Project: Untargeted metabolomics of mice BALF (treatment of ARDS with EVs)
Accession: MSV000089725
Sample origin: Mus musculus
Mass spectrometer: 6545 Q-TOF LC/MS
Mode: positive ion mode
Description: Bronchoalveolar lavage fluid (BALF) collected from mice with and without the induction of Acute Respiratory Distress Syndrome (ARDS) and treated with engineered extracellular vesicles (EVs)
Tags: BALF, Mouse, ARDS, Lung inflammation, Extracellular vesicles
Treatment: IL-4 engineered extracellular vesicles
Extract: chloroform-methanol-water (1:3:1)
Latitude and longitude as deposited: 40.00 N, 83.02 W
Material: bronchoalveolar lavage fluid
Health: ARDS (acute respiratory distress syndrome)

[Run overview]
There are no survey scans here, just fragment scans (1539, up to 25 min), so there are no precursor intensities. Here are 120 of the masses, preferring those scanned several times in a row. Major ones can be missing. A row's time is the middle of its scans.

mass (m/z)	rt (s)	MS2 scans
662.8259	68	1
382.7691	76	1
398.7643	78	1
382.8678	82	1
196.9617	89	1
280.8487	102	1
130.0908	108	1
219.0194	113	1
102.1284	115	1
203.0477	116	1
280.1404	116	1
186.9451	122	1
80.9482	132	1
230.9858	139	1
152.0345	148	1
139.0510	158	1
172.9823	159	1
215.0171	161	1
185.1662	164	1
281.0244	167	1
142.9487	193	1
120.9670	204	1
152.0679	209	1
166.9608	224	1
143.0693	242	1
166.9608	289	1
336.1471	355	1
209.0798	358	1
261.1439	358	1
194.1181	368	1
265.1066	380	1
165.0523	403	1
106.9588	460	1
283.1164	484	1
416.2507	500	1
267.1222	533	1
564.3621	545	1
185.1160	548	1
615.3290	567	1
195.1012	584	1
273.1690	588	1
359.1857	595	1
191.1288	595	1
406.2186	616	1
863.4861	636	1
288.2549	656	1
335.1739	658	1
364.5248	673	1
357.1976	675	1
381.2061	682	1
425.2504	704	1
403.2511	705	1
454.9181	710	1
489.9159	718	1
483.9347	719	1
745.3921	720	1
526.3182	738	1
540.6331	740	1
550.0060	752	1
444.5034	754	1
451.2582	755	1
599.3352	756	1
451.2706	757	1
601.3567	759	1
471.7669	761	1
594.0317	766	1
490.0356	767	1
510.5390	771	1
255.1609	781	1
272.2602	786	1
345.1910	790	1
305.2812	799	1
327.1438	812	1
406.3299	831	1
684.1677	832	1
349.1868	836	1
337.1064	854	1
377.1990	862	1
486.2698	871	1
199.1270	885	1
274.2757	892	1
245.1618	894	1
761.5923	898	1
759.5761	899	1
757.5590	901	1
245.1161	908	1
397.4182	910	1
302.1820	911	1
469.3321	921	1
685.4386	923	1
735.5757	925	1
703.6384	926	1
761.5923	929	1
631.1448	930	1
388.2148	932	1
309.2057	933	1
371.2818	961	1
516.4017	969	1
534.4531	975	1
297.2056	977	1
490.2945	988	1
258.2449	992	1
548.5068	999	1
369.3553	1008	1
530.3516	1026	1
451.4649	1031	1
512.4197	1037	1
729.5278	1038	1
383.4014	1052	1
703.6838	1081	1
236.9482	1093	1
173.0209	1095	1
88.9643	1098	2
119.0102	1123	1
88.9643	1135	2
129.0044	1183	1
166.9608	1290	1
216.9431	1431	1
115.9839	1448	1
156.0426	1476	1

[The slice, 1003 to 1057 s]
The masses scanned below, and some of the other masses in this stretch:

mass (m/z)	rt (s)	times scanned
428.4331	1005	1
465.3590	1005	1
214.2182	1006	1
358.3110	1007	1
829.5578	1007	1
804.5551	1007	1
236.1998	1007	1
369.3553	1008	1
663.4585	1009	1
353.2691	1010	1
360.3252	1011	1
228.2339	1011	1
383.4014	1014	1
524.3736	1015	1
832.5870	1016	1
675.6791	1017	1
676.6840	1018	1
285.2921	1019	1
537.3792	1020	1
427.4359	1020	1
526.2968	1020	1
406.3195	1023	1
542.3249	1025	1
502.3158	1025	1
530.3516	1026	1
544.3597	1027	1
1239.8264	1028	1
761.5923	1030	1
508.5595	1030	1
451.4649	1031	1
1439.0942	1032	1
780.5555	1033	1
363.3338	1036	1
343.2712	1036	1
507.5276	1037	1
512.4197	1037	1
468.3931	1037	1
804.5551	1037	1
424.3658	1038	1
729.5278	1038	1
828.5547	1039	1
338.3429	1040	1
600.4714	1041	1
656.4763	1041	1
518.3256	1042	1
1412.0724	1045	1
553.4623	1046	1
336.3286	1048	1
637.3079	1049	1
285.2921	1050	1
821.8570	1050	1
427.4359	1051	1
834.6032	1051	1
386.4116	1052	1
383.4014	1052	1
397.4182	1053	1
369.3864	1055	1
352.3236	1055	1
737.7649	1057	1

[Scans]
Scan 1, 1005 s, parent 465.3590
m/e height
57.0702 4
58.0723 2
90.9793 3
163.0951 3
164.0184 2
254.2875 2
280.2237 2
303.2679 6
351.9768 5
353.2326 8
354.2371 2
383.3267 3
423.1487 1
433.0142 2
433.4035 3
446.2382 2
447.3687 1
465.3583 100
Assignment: Not annotated.

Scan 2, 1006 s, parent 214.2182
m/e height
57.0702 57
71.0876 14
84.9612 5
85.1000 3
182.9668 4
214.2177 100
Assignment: Candidate ion formulas, none certain: C13H28NO+, score 0.15.

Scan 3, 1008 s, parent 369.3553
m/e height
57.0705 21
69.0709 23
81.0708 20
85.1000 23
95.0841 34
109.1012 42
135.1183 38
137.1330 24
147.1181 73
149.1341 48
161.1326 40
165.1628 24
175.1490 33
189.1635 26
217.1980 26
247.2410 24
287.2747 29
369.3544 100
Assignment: Peaks explained: 175.1490 C13H19+, 161.1326 C12H17+, 147.1181 C11H15+, 109.1012 C8H13+. Tentatively 5-beta-cholestan-3-beta,6-beta-diol, CC(C)CCCC(C)C1CCC2C3CC(O)C4CC(O)CCC4(C)C3CCC12C or a related isomer (C27H48O2, [M+H-2H2O]+). Class: Steroids and steroid derivatives.

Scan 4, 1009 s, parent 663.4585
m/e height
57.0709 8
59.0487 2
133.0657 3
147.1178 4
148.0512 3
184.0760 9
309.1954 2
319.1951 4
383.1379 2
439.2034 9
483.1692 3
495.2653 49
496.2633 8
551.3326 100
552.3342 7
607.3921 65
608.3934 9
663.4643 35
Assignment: Neutral losses: C4H8 (butene) to 607.3921. Tentative: Tris(2,4-di-tert-butylphenyl)phosphate (C42H63O4P, [M+H]+), CC(C)(C)c1ccc(OP(=O)(Oc2ccc(C(C)(C)C)cc2C(C)(C)C)Oc2ccc(C(C)(C)C)cc2C(C)(C)C)c(C(C)(C)C)c1, or a close isomer. (Organic acids and derivatives > Organic phosphoric acids and derivatives)

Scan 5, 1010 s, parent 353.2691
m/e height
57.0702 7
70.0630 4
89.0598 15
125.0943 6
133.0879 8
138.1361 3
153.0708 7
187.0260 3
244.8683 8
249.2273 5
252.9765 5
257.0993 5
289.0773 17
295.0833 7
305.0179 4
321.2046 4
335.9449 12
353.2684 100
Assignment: Not annotated.

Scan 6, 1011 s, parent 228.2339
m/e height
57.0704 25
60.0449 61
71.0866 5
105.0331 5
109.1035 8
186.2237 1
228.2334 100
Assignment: Fragment formulas: 60.0449 C2H6NO+, 57.0704 C4H9+. Likely formula C14H29NO ([M+H]+, ion C14H30NO+).
Candidates for C14H29NO [M+H]+, with the chance of each:
- 0.48 N-dodecylacetamide, CCCCCCCCCCCCNC(C)=O
- 0.52 none of these

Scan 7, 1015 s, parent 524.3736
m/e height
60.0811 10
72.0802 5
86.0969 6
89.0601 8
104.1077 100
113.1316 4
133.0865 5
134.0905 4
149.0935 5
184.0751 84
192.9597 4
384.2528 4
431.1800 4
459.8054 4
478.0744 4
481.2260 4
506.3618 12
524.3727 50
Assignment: Assigned ions: 506.3618 C26H53NO6P+, 384.2528 C17H39NO6P+, 104.1077 C5H14NO+, 86.0969 C5H12N+, 72.0802 C4H10N+, 60.0811 C3H10N+. [M+H]+ of LPC 18:0, C26H54NO7P (rule-based lipid annotation).

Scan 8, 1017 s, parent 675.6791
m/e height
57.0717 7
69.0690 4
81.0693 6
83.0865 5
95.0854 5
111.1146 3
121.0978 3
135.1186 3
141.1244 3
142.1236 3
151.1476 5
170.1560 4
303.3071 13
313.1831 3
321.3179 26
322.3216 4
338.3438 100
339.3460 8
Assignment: Fragment formulas: 338.3438 C22H44NO+, 321.3179 C22H41O+, 303.3071 C22H39+, 95.0854 C7H11+, 83.0865 C6H11+, 81.0693 C6H9+. Composition C44H87N2O2+; not identified further.

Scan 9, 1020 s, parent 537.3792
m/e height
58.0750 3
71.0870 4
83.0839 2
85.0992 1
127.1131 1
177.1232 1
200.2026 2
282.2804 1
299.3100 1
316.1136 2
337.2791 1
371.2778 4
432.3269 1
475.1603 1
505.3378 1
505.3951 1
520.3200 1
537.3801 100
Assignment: Tentative composition C29H54NaO7+.

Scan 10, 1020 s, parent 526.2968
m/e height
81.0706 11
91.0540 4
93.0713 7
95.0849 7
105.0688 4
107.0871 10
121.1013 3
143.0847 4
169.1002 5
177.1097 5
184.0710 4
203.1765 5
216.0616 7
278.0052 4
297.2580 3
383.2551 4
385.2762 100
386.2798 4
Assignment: Assigned ions: 385.2762 C25H37O3+, 95.0849 C7H11+, 81.0706 C6H9+. LPE 22:6, C27H44NO7P, [M+H]+; lysophosphatidylethanolamine by its class-specific fragments.

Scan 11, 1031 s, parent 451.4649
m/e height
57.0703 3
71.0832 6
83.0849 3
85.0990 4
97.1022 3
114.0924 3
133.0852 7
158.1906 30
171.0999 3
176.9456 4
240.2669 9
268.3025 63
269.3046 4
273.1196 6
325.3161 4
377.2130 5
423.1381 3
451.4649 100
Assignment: Unassigned.

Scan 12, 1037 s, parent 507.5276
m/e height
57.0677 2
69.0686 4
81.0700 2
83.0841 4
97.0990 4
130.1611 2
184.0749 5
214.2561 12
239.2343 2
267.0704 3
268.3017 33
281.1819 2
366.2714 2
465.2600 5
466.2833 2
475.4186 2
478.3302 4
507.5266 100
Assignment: Fragment formulas: 268.3017 C18H38N+, 81.0700 C6H9+. Tentative composition C33H67N2O+.

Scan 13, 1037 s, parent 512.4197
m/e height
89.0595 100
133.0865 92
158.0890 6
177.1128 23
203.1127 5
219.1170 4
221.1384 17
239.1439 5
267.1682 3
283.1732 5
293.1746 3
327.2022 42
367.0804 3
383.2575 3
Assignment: Peaks explained: 327.2022 C14H31O8+, 133.0865 C6H13O3+, 89.0595 C4H9O2+. Likely formula C26H54O8 ([M+NH4]+, ion C26H58NO8+). Class: Organooxygen compounds.

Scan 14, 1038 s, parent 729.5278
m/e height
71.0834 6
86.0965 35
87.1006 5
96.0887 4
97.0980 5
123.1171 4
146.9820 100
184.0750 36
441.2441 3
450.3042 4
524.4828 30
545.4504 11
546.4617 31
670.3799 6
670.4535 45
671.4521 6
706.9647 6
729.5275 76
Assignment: Neutral losses: C3H9N to 670.4535. A weak lead: PC 30:0, C38H76NO8P, [M+Na]+. The selected precursor is its M+1 isotope peak.

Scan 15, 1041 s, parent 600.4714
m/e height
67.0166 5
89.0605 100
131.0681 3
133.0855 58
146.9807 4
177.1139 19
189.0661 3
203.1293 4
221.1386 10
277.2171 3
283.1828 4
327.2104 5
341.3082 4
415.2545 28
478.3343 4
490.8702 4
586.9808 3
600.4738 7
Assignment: Assigned product ions: 415.2545 C18H39O10+, 133.0855 C6H13O3+, 89.0605 C4H9O2+. Likely Polidocanol, CCCCCCCCCCCCOCCOCCOCCOCCOCCOCCOCCOCCOCCO or a close isomer (C30H62O10, [M+NH4]+). Class: Organooxygen compounds.

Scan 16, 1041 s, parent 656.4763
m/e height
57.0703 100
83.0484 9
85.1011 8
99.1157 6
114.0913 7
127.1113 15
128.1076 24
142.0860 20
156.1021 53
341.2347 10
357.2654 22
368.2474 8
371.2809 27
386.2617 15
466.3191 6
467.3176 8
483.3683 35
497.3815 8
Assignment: Tentative composition C36H66NO9+.

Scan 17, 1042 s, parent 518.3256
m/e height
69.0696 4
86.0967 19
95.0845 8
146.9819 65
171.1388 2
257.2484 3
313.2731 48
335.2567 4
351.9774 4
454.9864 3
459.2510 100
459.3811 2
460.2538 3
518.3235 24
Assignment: Neutral losses: C3H9N to 459.2510. Fragments: 459.2510 C21H41NaO7P+, 313.2731 C19H37O3+, 146.9819 C2H5NaO4P+, 86.0967 C5H12N+, 69.0696 C5H9+. A weak lead: LPC 16:0, C24H50NO7P, [M+Na]+.

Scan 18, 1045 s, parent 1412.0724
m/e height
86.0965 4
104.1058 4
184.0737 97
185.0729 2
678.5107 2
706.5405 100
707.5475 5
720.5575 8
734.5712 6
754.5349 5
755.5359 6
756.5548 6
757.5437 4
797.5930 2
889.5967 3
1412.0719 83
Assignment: Tentative composition C76H153N2O16P2+. This ion alone may not settle the call.

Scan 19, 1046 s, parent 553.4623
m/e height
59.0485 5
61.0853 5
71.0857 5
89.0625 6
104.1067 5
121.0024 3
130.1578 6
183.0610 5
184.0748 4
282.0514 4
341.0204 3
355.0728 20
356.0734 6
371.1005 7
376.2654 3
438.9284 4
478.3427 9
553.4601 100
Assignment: Composition C35H62NaO3+; not identified further. This ion alone may not settle the call.

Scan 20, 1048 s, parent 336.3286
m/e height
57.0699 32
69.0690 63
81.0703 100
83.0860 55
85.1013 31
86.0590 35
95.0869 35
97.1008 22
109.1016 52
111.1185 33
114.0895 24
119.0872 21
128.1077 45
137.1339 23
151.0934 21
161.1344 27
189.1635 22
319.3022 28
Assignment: Neutral losses: NH3 to 319.3022. Assigned product ions: 109.1016 C8H13+, 83.0860 C6H11+, 81.0703 C6H9+. Composition C22H42NO+; not identified further.

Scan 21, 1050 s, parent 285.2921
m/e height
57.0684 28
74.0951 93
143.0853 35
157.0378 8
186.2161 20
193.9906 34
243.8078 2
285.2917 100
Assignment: Composition C17H37N2O+; not identified further. A better scan would help confirm this.

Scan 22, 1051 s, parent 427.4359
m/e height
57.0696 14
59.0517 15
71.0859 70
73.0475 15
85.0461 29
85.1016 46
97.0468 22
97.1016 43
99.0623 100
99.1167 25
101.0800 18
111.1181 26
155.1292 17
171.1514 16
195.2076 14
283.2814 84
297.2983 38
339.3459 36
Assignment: Unassigned.

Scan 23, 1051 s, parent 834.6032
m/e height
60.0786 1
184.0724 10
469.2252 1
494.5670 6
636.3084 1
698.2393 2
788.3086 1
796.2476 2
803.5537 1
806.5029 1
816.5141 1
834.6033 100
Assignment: Fragments are those of a phosphatidylcholine. Mass fits PC 40:6, C48H84NO8P, as [M+H]+.

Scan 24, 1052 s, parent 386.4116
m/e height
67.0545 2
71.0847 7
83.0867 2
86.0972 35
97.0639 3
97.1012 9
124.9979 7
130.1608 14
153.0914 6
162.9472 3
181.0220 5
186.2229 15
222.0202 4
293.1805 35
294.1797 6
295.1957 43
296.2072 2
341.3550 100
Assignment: Unknown.

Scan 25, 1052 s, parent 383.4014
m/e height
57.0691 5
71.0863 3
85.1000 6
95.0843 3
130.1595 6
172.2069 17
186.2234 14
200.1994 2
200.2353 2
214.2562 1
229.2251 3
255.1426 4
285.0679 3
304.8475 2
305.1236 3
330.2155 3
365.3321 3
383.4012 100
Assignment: Fragment formulas: 172.2069 C11H26N+, 130.1595 C8H20N+, 71.0863 C5H11+, 57.0691 C4H9+. Tentative composition C24H51N2O+.

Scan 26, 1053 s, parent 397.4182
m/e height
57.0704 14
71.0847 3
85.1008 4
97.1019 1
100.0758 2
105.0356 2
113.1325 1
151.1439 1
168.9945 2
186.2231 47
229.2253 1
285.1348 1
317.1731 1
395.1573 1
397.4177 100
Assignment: Assigned ions: 186.2231 C12H28N+, 85.1008 C6H13+, 57.0704 C4H9+. Likely formula C25H52N2O ([M+H]+, ion C25H53N2O+). Class: Organic carbonic acids and derivatives.
Candidates for C25H52N2O [M+H]+, with the chance of each:
- 0.45 1,3-didodecylurea, CCCCCCCCCCCCNC(=O)NCCCCCCCCCCCC
- 0.55 none of these

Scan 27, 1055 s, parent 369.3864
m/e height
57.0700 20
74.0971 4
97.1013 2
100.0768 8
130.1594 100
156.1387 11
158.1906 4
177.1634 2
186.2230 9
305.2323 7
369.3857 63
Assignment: Peaks explained: 156.1387 C9H18NO+, 130.1594 C8H20N+, 57.0700 C4H9+. Likely formula C23H48N2O ([M+H]+, ion C23H49N2O+). Class: Organic carbonic acids and derivatives.
Candidates for C23H48N2O [M+H]+, with the chance of each:
- 0.14 CCCCCCCCCCCCCCNC(=O)N(CCCC)CCCC (in silico)
- 0.86 none of these

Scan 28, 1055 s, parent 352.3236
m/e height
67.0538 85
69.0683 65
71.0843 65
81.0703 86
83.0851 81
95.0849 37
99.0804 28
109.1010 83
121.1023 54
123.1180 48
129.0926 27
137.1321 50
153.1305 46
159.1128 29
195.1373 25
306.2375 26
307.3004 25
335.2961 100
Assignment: Neutral losses: NH3 to 335.2961, CH3NO to 307.3004. Tentative composition C22H42NO2+.

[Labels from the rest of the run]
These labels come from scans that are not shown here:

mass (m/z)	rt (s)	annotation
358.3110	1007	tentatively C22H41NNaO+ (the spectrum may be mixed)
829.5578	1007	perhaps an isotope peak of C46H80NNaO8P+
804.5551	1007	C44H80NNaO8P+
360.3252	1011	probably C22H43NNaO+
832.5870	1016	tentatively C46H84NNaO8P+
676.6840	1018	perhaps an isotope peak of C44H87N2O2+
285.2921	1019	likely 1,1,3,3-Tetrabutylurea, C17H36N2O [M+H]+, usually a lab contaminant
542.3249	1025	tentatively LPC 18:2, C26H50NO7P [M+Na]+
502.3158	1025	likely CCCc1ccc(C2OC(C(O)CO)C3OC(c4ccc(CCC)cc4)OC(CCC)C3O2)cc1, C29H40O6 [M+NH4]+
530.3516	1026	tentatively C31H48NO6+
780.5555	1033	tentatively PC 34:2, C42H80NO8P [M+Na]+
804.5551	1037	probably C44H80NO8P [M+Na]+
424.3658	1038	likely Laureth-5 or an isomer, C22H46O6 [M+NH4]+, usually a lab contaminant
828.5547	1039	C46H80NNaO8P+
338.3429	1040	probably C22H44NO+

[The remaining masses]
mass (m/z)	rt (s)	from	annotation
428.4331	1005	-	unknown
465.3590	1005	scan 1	unknown
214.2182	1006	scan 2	unknown
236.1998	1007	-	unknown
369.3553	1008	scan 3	tentatively 5-beta-cholestan-3-beta,6-beta-diol or an isomer, C27H48O2 [M+H-2H2O]+
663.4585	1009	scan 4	tentatively Tris(2,4-di-tert-butylphenyl)phosphate or an isomer, C42H63O4P [M+H]+, usually a lab contaminant
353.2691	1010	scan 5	unknown
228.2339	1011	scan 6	probably C14H29NO [M+H]+
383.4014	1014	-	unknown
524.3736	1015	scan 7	LPC 18:0, C26H54NO7P [M+H]+
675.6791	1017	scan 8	C44H87N2O2+
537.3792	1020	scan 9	tentatively C29H54NaO7+
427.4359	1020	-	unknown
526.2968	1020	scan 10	LPE 22:6, C27H44NO7P [M+H]+
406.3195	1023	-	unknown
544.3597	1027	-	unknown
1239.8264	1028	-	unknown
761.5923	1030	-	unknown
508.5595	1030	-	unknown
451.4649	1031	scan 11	unknown
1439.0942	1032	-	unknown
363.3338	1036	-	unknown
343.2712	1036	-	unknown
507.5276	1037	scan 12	tentatively C33H67N2O+
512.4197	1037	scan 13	probably C26H54O8 [M+NH4]+
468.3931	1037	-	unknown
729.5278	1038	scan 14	perhaps an isotope peak of C38H76NNaO8P+
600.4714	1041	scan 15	likely Polidocanol or an isomer, C30H62O10 [M+NH4]+, usually a lab contaminant
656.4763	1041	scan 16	tentatively C36H66NO9+
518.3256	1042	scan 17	tentatively LPC 16:0, C24H50NO7P [M+Na]+
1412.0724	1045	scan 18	tentatively C76H153N2O16P2+
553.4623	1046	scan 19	probably C35H62NaO3+
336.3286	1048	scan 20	probably C22H42NO+
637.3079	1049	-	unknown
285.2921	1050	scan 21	probably C17H37N2O+
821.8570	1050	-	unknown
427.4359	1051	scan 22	unknown
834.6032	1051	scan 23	PC 40:6, C48H84NO8P [M+H]+
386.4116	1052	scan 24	unknown
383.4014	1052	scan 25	tentatively C24H51N2O+
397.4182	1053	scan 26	probably C25H52N2O [M+H]+
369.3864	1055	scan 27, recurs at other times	probably C23H48N2O [M+H]+ (perhaps background, or a peak's tail)
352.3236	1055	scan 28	tentatively C22H42NO2+
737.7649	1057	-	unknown